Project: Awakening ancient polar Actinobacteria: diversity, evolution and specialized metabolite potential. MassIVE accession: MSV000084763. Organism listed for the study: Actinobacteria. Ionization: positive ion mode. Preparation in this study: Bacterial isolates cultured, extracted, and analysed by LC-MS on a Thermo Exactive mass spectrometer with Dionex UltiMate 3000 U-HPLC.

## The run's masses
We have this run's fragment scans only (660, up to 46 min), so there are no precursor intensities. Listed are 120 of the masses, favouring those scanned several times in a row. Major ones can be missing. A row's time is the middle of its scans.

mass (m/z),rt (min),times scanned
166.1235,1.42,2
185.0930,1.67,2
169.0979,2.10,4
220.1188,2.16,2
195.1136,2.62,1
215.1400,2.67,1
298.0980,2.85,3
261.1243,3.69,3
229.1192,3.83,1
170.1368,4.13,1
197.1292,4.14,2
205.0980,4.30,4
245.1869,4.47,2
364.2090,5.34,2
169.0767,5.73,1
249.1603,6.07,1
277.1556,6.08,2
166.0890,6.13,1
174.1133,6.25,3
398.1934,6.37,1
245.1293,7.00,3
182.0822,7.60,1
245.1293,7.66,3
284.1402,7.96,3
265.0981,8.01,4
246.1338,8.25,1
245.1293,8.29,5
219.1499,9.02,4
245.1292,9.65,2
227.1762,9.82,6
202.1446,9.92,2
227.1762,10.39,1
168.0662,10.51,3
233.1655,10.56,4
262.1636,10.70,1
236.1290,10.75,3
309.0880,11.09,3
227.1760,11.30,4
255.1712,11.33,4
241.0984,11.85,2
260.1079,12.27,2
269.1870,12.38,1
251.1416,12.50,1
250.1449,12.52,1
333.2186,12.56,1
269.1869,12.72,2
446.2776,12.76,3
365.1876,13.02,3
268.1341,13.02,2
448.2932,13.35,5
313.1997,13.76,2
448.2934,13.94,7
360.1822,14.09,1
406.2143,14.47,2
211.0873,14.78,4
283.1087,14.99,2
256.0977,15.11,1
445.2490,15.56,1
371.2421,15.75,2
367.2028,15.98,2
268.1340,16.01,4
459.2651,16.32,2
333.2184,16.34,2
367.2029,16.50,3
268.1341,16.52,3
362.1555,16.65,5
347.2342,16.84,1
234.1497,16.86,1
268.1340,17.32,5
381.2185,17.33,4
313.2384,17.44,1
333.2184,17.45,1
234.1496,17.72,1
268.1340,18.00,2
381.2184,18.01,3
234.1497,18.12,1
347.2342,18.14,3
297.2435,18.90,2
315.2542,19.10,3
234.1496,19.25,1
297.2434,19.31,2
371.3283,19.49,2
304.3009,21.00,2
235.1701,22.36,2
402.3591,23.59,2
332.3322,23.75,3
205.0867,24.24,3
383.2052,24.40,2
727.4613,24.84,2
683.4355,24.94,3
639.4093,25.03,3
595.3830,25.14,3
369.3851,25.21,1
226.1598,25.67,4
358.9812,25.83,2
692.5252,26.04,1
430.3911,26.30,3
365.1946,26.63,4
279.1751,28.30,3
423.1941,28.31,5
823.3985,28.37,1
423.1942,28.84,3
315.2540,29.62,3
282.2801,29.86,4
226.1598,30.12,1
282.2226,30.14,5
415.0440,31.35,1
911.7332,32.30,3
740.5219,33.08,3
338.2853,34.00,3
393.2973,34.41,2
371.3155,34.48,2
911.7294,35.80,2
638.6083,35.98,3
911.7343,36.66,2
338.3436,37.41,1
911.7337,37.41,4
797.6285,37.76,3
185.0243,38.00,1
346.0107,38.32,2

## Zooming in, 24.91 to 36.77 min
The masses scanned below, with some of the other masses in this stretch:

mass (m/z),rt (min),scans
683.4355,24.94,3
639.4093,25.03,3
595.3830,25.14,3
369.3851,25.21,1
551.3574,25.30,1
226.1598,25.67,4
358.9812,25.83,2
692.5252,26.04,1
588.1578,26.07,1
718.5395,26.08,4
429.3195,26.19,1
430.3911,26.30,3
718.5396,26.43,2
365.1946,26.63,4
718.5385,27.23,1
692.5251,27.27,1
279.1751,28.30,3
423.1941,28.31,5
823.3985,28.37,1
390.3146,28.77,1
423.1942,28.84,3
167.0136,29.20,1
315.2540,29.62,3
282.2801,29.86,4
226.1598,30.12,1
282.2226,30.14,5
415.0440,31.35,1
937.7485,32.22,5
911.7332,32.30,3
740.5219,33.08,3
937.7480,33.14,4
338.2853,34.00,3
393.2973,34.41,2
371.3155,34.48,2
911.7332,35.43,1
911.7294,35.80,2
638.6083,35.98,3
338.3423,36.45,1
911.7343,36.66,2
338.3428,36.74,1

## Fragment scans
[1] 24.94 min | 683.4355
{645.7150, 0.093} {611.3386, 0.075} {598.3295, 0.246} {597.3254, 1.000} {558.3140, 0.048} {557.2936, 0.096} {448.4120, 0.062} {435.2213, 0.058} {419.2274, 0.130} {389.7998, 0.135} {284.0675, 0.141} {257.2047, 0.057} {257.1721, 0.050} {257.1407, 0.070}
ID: Unassigned.

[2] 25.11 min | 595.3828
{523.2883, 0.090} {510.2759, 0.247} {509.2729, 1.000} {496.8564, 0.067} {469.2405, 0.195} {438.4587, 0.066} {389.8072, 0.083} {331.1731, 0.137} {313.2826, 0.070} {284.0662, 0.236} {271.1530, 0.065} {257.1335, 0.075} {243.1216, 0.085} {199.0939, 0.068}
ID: Tentative composition C31H56NaO9+. Confidence 0.69.
Fragment ions: 199.0939 C8H16NaO4+; 243.1216 C10H20NaO5+; 257.1335 C20H17+; 271.1530 C12H24NaO5+; 331.1731 C14H28NaO7+; 469.2405 C22H38NaO9+; 509.2729 C25H42NaO9+ (loss of C6H14); 523.2883 C26H44NaO9+ (loss of C5H12)
Possible structures for C31H56O9 [M+Na]+ (probability): CCCCCCC(C)(C)c1ccc(OCCOCCOCCOCCOCCOCCOCCOCCO)cc1, p=0.05; CCC(C)(C)CC(C)(C)c1ccc(OCCOCCOCCOCCOCCOCCOCCOCCO)cc1 (in silico), p=0.05; not listed, p=0.90

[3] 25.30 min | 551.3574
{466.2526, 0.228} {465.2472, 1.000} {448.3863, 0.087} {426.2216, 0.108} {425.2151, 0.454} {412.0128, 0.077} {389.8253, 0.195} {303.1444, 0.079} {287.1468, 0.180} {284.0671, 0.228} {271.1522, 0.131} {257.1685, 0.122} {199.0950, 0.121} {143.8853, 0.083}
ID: Ion C29H52NaO8+, likely [M+Na]+ of C29H52O8; structure open. Confidence 0.92. Likely class: Benzene and substituted derivatives.
Fragment ions: 199.0950 C8H16NaO4+; 271.1522 C12H24NaO5+; 287.1468 C12H24NaO6+; 303.1444 C14H23O7+; 425.2151 C20H34NaO8+; 465.2472 C23H38NaO8+ (loss of C6H14)

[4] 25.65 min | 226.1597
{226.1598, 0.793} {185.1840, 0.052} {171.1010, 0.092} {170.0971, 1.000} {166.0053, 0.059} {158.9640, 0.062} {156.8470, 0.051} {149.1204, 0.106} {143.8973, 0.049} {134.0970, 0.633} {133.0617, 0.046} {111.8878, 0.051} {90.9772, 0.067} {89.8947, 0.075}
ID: The ion is C16H20N+. A better scan would help confirm this. Confidence 0.97.
Fragment ions: 134.0970 C9H12N+ (loss of C7H8); 149.1204 C10H15N+•; 170.0971 C12H12N+ (loss of C4H8); 226.1598 C16H20N+ precursor

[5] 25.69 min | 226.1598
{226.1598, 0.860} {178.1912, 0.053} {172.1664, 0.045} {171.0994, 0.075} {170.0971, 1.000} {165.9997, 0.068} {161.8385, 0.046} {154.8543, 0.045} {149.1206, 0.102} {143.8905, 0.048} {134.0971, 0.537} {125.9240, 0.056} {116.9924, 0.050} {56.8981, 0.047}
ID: The ion is C16H20N+. A better scan would help confirm this. Confidence 0.97.
Fragment ions: 134.0971 C9H12N+ (loss of C7H8); 149.1206 C10H15N+•; 170.0971 C12H12N+ (loss of C4H8); 226.1598 C16H20N+ precursor

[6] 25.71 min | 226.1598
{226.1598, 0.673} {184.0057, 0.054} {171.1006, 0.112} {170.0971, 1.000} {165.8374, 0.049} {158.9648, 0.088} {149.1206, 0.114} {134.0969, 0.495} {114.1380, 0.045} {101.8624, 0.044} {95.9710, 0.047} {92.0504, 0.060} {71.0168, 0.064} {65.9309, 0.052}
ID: The ion is C16H20N+. A better scan would help confirm this. Confidence 0.97.
Fragment ions: 92.0504 C6H6N+; 134.0969 C9H12N+ (loss of C7H8); 149.1206 C10H15N+•; 170.0971 C12H12N+ (loss of C4H8); 226.1598 C16H20N+ precursor

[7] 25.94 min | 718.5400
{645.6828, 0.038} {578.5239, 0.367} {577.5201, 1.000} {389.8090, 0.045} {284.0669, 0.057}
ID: [M+H]+ of PE 34:1, C39H76NO8P (rule-based lipid annotation).
Fragment ions: 577.5201 C37H69O4+

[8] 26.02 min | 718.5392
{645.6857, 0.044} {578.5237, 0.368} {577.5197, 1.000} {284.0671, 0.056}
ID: Lipid: PE 34:1 (C39H76NO8P, [M+H]+).
Fragment ions: 577.5197 C37H69O4+

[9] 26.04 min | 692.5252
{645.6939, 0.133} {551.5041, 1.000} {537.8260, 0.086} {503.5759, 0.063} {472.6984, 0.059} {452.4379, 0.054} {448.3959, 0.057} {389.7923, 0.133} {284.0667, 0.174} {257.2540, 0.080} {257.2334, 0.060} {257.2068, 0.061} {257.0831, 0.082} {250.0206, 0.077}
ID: PE 32:0, C37H74NO8P, [M+H]+; phosphatidylethanolamine by its class-specific fragments. Only the total of carbons and double bonds is known.
Fragment ions: 551.5041 C35H67O4+

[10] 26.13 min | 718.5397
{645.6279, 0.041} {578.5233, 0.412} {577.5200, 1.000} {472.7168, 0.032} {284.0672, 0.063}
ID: [M+H]+ of PE 34:1, C39H76NO8P (rule-based lipid annotation).
Fragment ions: 577.5200 C37H69O4+

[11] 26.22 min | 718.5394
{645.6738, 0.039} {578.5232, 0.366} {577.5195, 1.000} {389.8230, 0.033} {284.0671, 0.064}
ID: phosphatidylethanolamine; PE 34:1; C39H76NO8P; [M+H]+.
Fragment ions: 577.5195 C37H69O4+

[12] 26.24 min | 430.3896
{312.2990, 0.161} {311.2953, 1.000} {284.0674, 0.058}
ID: Ranked ion formulas (unconfirmed): C25H52NO4+ 0.08.

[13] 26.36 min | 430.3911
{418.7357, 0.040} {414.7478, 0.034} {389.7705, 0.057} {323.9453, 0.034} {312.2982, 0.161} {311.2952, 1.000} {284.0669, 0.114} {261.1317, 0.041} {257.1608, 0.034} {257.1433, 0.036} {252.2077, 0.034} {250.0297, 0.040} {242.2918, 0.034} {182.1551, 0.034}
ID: Ranked ion formulas (unconfirmed): C25H52NO4+ 0.27.

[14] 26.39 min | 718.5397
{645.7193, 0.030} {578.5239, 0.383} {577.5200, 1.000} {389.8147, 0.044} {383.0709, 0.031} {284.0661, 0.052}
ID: Level 3: PE 34:1 | C39H76NO8P | [M+H]+. Only the total of carbons and double bonds is known.
Fragment ions: 577.5200 C37H69O4+

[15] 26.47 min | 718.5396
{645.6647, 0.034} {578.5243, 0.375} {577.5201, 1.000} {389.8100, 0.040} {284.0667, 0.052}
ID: Fragments are those of a phosphatidylethanolamine. Mass fits PE 34:1, C39H76NO8P, as [M+H]+.
Fragment ions: 577.5201 C37H69O4+

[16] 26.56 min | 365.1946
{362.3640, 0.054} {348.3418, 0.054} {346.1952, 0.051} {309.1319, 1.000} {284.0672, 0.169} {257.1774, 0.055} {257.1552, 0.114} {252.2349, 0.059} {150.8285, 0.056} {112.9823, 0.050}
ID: Tentative composition C18H30NaO6+. Confidence 0.83.
Fragment ions: 257.1552 C17H21O2+; 309.1319 C14H22NaO6+ (loss of C4H8)

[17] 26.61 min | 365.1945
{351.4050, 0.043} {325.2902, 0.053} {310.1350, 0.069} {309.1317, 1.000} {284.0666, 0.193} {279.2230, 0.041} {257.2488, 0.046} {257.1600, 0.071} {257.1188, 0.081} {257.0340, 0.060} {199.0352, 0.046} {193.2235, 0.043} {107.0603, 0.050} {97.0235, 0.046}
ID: Tentative composition C18H30NaO6+. A better scan would help confirm this. Confidence 0.79.
Fragment ions: 309.1317 C14H22NaO6+ (loss of C4H8)
Possible structures for C18H30O6 [M+Na]+ (probability): tributyl (Z)-prop-1-ene-1,2,3-tricarboxylate, CCCCOC(=O)C=C(CC(=O)OCCCC)C(=O)OCCCC, p=0.08; tris(2-methylpropyl) (E)-prop-1-ene-1,2,3-tricarboxylate, CC(C)COC(=O)C=C(CC(=O)OCC(C)C)C(=O)OCC(C)C, p=0.03; not listed, p=0.89

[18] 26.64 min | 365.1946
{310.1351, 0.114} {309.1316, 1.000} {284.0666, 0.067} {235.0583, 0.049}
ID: Tentative composition C18H30NaO6+. A better scan would help confirm this. Confidence 0.79.
Fragment ions: 235.0583 C10H12NaO5+; 309.1316 C14H22NaO6+ (loss of C4H8)
Possible structures for C18H30O6 [M+Na]+ (probability): tributyl (Z)-prop-1-ene-1,2,3-tricarboxylate, CCCCOC(=O)C=C(CC(=O)OCCCC)C(=O)OCCCC, p=0.08; tris(2-methylpropyl) (E)-prop-1-ene-1,2,3-tricarboxylate, CC(C)COC(=O)C=C(CC(=O)OCC(C)C)C(=O)OCC(C)C, p=0.03; not listed, p=0.89

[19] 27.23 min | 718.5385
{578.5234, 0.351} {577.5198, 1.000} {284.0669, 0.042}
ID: phosphatidylethanolamine; PE 34:1; C39H76NO8P; [M+H]+.
Fragment ions: 577.5198 C37H69O4+

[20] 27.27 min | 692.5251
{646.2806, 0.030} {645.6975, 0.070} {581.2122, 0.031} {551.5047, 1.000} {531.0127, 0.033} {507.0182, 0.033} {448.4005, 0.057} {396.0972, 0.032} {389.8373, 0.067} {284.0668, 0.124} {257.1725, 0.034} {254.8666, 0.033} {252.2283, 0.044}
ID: Lipid: PE 32:0 (C37H74NO8P, [M+H]+). Sum composition; the individual chains are not resolved.
Fragment ions: 448.4005 C25H54NO5+; 551.5047 C35H67O4+

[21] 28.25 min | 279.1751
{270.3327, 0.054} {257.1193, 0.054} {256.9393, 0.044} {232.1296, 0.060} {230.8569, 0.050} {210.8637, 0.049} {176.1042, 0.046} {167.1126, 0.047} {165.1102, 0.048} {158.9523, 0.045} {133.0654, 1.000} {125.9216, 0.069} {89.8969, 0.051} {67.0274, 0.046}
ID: Tentative composition C20H23O+. A better scan would help confirm this. Confidence 0.78.
Fragment ions: 133.0654 C9H9O+

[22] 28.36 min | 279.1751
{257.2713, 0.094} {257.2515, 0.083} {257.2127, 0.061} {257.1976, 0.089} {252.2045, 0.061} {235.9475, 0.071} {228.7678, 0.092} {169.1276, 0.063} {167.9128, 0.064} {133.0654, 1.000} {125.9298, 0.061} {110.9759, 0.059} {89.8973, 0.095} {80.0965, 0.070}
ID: Tentative composition C20H23O+. A better scan would help confirm this. Confidence 0.82.
Fragment ions: 133.0654 C9H9O+

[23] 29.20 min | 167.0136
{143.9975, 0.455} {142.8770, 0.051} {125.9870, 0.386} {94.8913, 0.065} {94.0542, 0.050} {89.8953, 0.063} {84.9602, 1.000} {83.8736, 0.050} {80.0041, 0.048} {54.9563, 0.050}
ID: Reads as inorganic or metal-containing ion. Confidence 0.80.

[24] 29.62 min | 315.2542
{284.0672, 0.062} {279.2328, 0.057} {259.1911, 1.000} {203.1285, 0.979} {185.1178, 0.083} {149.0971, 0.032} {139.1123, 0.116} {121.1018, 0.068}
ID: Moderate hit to Dibutyl sebacate, CCCCOC(=O)CCCCCCCCC(=O)OCCCC; C18H34O4 as [M+H]+. The formula is firmer than the structure. Compound class: Lipids and lipid-like molecules / Fatty Acyls.
Fragment ions: 121.1018 C9H13+; 139.1123 C9H15O+; 149.0971 C10H13O+; 185.1178 C10H17O3+; 203.1285 C10H19O4+; 259.1911 C14H27O4+ (loss of C4H8)

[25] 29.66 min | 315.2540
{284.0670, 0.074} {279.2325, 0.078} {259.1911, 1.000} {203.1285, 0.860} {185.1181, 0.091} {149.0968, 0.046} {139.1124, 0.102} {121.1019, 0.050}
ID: Tentative: Dibutyl sebacate (C18H34O4, [M+H]+), CCCCOC(=O)CCCCCCCCC(=O)OCCCC, or a close isomer. Compound class: Lipids and lipid-like molecules > Fatty Acyls.
Fragment ions: 121.1019 C9H13+; 139.1124 C9H15O+; 149.0968 C10H13O+; 185.1181 C10H17O3+; 203.1285 C10H19O4+; 259.1911 C14H27O4+ (loss of C4H8)

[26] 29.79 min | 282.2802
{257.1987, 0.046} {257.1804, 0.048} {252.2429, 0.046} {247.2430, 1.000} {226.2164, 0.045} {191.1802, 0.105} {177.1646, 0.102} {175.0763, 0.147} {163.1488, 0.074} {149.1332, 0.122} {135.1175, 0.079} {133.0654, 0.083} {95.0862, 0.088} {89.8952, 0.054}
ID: The ion is C18H36NO+. Confidence 1.00.
Fragment ions: 95.0862 C7H11+; 135.1175 C10H15+; 149.1332 C11H17+; 226.2164 C14H28NO+ (loss of C4H8); 247.2430 C18H31+ (loss of H2O + NH3)

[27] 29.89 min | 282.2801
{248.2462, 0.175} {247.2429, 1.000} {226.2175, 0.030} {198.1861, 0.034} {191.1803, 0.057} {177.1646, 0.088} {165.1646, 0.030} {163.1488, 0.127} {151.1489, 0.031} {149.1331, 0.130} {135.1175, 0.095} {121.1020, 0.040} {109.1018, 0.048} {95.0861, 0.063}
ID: The ion is C18H36NO+. Confidence 1.00.
Fragment ions: 95.0861 C7H11+; 109.1018 C8H13+; 121.1020 C9H13+; 135.1175 C10H15+; 149.1331 C11H17+; 247.2429 C18H31+ (loss of H2O + NH3)

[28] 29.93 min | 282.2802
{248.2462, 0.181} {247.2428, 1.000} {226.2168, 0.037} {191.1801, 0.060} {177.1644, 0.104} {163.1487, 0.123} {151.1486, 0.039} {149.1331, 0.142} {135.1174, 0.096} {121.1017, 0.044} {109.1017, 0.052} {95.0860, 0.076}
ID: The ion is C18H36NO+. Confidence 1.00. Likely class: Fatty Acyls.
Fragment ions: 95.0860 C7H11+; 109.1017 C8H13+; 121.1017 C9H13+; 135.1174 C10H15+; 149.1331 C11H17+; 247.2428 C18H31+ (loss of H2O + NH3)

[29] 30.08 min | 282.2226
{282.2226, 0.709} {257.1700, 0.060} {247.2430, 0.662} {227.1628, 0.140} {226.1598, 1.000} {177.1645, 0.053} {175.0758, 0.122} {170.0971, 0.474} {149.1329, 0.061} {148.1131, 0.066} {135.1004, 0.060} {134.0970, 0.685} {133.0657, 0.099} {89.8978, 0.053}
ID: Ion C20H28N+, likely [M+H]+ of C20H27N; structure open. Confidence 0.97. Likely class: Benzene and substituted derivatives.
Fragment ions: 134.0970 C9H12N+; 148.1131 C10H14N+; 149.1329 C11H17+; 170.0971 C12H12N+; 177.1645 C13H21+; 226.1598 C16H20N+ (loss of C4H8); 282.2226 C20H28N+ precursor
Possible structures for C20H27N [M+H]+ (probability): DBDPA, CC(C)(C)c1ccc(Nc2ccc(C(C)(C)C)cc2)cc1, p=0.28; not listed, p=0.72

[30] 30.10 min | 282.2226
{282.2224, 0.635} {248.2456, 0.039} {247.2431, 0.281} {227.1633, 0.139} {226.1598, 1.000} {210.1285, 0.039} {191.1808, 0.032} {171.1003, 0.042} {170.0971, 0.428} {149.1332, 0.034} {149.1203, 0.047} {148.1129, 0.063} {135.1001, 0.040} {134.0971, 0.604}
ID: Ion C20H28N+, likely [M+H]+ of C20H27N; structure open. Confidence 0.99. Likely class: Benzene and substituted derivatives.
Fragment ions: 134.0971 C9H12N+; 148.1129 C10H14N+; 170.0971 C12H12N+; 226.1598 C16H20N+ (loss of C4H8); 282.2224 C20H28N+ precursor
Possible structures for C20H27N [M+H]+ (probability): DBDPA, CC(C)(C)c1ccc(Nc2ccc(C(C)(C)C)cc2)cc1, p=0.29; not listed, p=0.71

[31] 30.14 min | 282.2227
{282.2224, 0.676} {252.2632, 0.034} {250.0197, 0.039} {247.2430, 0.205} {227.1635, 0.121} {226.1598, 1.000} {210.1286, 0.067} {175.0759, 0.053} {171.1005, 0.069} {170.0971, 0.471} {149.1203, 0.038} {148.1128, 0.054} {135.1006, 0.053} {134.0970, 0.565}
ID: Ion C20H28N+, likely [M+H]+ of C20H27N; structure open. Confidence 0.98. Likely class: Benzene and substituted derivatives.
Fragment ions: 134.0970 C9H12N+; 148.1128 C10H14N+; 170.0971 C12H12N+; 210.1286 C15H16N+ (loss of C5H12); 226.1598 C16H20N+ (loss of C4H8); 282.2224 C20H28N+ precursor
Possible structures for C20H27N [M+H]+ (probability): DBDPA, CC(C)(C)c1ccc(Nc2ccc(C(C)(C)C)cc2)cc1, p=0.29; not listed, p=0.71

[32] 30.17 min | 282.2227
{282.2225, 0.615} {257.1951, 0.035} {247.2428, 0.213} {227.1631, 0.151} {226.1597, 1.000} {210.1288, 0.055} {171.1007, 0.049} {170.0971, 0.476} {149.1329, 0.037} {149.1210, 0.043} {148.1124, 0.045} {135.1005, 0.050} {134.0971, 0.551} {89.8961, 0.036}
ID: Ion C20H28N+, likely [M+H]+ of C20H27N; structure open. Confidence 0.99. Likely class: Benzene and substituted derivatives.
Fragment ions: 134.0971 C9H12N+; 148.1124 C10H14N+; 170.0971 C12H12N+; 210.1288 C15H16N+ (loss of C5H12); 226.1597 C16H20N+ (loss of C4H8); 282.2225 C20H28N+ precursor
Possible structures for C20H27N [M+H]+ (probability): DBDPA, CC(C)(C)c1ccc(Nc2ccc(C(C)(C)C)cc2)cc1, p=0.29; not listed, p=0.71

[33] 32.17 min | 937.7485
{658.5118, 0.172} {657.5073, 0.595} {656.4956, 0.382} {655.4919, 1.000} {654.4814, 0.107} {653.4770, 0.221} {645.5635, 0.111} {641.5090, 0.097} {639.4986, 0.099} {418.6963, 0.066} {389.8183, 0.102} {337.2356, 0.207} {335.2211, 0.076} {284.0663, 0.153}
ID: Tentative composition C57H102NaO8+.
Fragment ions: 337.2356 C18H34NaO4+; 653.4770 C39H66NaO6+; 657.5073 C39H70NaO6+

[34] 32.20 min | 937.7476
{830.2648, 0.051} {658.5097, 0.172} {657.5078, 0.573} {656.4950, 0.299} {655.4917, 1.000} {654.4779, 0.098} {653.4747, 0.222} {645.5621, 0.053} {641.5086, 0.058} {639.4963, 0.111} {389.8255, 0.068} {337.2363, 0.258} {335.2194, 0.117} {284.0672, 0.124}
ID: Tentative composition C57H102NaO8+.
Fragment ions: 335.2194 C18H32NaO4+; 337.2363 C18H34NaO4+; 639.4963 C39H68NaO5+; 645.5621 C43H74NaO2+; 653.4747 C39H66NaO6+; 655.4917 C39H68NaO6+

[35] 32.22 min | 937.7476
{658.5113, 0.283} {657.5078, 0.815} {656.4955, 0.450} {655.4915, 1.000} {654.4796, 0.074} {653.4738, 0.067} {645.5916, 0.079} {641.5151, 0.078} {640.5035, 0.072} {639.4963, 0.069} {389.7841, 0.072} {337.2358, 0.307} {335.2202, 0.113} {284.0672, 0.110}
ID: Tentative composition C57H102NaO8+.
Fragment ions: 335.2202 C18H32NaO4+; 337.2358 C18H34NaO4+; 639.4963 C39H68NaO5+; 653.4738 C39H66NaO6+; 655.4915 C39H68NaO6+

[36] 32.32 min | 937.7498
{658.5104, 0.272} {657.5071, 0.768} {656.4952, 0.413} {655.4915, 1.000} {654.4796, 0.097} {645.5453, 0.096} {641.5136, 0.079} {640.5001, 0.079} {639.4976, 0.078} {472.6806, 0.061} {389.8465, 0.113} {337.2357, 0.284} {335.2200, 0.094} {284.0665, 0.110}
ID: Tentative composition C57H102NaO8+.
Fragment ions: 335.2200 C18H32NaO4+; 337.2357 C18H34NaO4+; 655.4915 C39H68NaO6+; 657.5071 C39H70NaO6+

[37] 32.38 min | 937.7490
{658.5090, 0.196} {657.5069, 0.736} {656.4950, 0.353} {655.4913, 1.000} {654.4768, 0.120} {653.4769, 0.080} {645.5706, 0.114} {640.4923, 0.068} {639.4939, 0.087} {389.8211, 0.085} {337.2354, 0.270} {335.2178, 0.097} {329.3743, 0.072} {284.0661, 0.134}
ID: Tentative composition C57H102NaO8+.
Fragment ions: 337.2354 C18H34NaO4+; 653.4769 C39H66NaO6+; 655.4913 C39H68NaO6+; 657.5069 C39H70NaO6+

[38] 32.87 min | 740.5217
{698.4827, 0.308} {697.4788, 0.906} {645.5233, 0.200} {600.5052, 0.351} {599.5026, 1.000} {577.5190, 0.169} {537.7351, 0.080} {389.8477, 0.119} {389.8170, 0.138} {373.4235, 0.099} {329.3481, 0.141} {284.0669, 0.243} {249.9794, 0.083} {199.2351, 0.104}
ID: Ion C39H76NNaO8P+, likely [M+Na]+ of C39H76NO8P; structure open. Confidence 0.72.
Fragment ions: 599.5026 C37H68NaO4+; 697.4788 C37H71NaO8P+ (loss of C2H5N)

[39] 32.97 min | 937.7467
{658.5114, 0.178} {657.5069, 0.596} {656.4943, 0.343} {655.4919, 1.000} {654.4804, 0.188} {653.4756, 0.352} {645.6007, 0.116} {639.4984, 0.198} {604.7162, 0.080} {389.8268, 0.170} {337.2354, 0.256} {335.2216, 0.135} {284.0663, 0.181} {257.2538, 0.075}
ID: Tentative composition C57H102NaO8+.
Fragment ions: 335.2216 C20H31O4+; 337.2354 C18H34NaO4+; 645.6007 C46H77O+; 653.4756 C39H66NaO6+; 657.5069 C39H70NaO6+

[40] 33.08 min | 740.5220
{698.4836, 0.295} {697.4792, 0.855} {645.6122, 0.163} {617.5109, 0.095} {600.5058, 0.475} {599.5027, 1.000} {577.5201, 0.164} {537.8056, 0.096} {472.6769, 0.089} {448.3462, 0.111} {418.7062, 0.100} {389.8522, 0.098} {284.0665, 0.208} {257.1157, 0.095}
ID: Ion C39H76NNaO8P+, likely [M+Na]+ of C39H76NO8P; structure open. Confidence 0.84. Likely class: Glycerophospholipids.
Fragment ions: 599.5027 C37H68NaO4+; 617.5109 C37H70NaO5+; 697.4792 C37H71NaO8P+ (loss of C2H5N)

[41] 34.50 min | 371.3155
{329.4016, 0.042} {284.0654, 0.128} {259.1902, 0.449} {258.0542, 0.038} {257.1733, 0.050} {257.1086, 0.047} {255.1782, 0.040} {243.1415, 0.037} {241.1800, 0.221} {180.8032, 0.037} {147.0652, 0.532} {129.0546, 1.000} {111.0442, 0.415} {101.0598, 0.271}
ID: Formula C22H42O4, ion [M+H]+. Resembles Di(2-ethylhexyl) adipate (CCCCC(CC)COC(=O)CCCCC(=O)OCC(CC)CCCC) but not peak for peak; possibly an isomer.
Fragment ions: 101.0598 C5H9O2+; 111.0442 C6H7O2+; 129.0546 C6H9O3+; 147.0652 C6H11O4+; 241.1800 C14H25O3+; 259.1902 C14H27O4+

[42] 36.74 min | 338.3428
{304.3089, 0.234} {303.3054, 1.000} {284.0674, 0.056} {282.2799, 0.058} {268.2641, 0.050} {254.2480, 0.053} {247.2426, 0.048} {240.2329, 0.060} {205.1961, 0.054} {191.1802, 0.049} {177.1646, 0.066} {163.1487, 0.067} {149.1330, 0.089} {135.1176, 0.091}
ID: The ion is C22H44NO+. Confidence 1.00.
Fragment ions: 135.1176 C10H15+; 149.1330 C11H17+; 163.1487 C12H19+; 177.1646 C13H21+; 240.2329 C15H30NO+ (loss of C7H14); 254.2480 C16H32NO+ (loss of C6H12); 268.2641 C17H34NO+ (loss of C5H10); 282.2799 C18H36NO+ (loss of C4H8); 303.3054 C22H39+ (loss of H2O + NH3)

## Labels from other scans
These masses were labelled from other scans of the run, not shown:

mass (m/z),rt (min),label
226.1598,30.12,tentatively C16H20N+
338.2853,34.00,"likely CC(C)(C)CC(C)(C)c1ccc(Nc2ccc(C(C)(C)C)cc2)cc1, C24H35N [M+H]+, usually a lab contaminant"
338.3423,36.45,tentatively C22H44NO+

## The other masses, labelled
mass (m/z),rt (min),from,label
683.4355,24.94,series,"likely a PEG-type polymer or detergent, one of a series 44.026 Da apart in neutral mass"
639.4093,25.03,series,"likely a PEG-type polymer or detergent, one of a series 44.026 Da apart in neutral mass"
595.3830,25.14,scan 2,"tentatively C31H56NaO9+, in a PEG-type series, so probably a contaminant"
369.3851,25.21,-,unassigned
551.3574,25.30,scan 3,"probably C29H52O8 [M+Na]+, in a PEG-type series, so probably a contaminant"
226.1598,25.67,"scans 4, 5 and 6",probably C16H20N+
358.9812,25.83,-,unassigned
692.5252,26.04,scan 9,"PE 32:0, C37H74NO8P [M+H]+"
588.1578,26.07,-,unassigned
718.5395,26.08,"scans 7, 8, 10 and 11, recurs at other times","PE 34:1, C39H76NO8P [M+H]+ (perhaps background, or a peak's tail)"
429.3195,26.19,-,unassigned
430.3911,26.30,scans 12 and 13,unassigned
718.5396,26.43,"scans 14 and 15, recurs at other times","PE 34:1, C39H76NO8P [M+H]+ (perhaps background, or a peak's tail)"
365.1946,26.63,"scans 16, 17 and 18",tentatively C18H30NaO6+
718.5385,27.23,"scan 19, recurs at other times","PE 34:1, C39H76NO8P [M+H]+ (perhaps background, or a peak's tail)"
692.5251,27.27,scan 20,"PE 32:0, C37H74NO8P [M+H]+"
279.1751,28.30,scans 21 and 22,tentatively C20H23O+
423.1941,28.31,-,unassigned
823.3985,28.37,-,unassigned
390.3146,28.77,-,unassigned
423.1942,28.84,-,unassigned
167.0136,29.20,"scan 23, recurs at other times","probably an inorganic or metal-containing ion (perhaps background, or a peak's tail)"
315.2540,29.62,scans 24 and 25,"tentatively Dibutyl sebacate or an isomer, C18H34O4 [M+H]+, usually a lab contaminant"
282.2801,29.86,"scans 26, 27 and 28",C18H36NO+
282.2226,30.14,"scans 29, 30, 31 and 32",probably C20H27N [M+H]+
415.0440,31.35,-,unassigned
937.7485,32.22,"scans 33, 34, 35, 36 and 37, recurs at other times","tentatively C57H102NaO8+ (perhaps background, or a peak's tail)"
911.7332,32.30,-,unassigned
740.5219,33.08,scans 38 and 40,probably C39H76NO8P [M+Na]+
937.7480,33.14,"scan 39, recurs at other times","tentatively C57H102NaO8+ (perhaps background, or a peak's tail)"
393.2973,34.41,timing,"probably [M+Na]+ of the molecule that gives 371.3155 (tentatively Di(2-ethylhexyl) adipate or an isomer), usually a lab contaminant"
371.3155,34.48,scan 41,"tentatively Di(2-ethylhexyl) adipate or an isomer, C22H42O4 [M+H]+, usually a lab contaminant"
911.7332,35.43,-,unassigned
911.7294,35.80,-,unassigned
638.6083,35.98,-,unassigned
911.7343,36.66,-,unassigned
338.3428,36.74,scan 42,C22H44NO+

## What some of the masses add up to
- At 34.48 min, 2 masses probably come from one molecule, tentatively Di(2-ethylhexyl) adipate or an isomer (C22H42O4), usually a lab contaminant: 371.3155 [M+H]+ and 393.2973 [M+Na]+.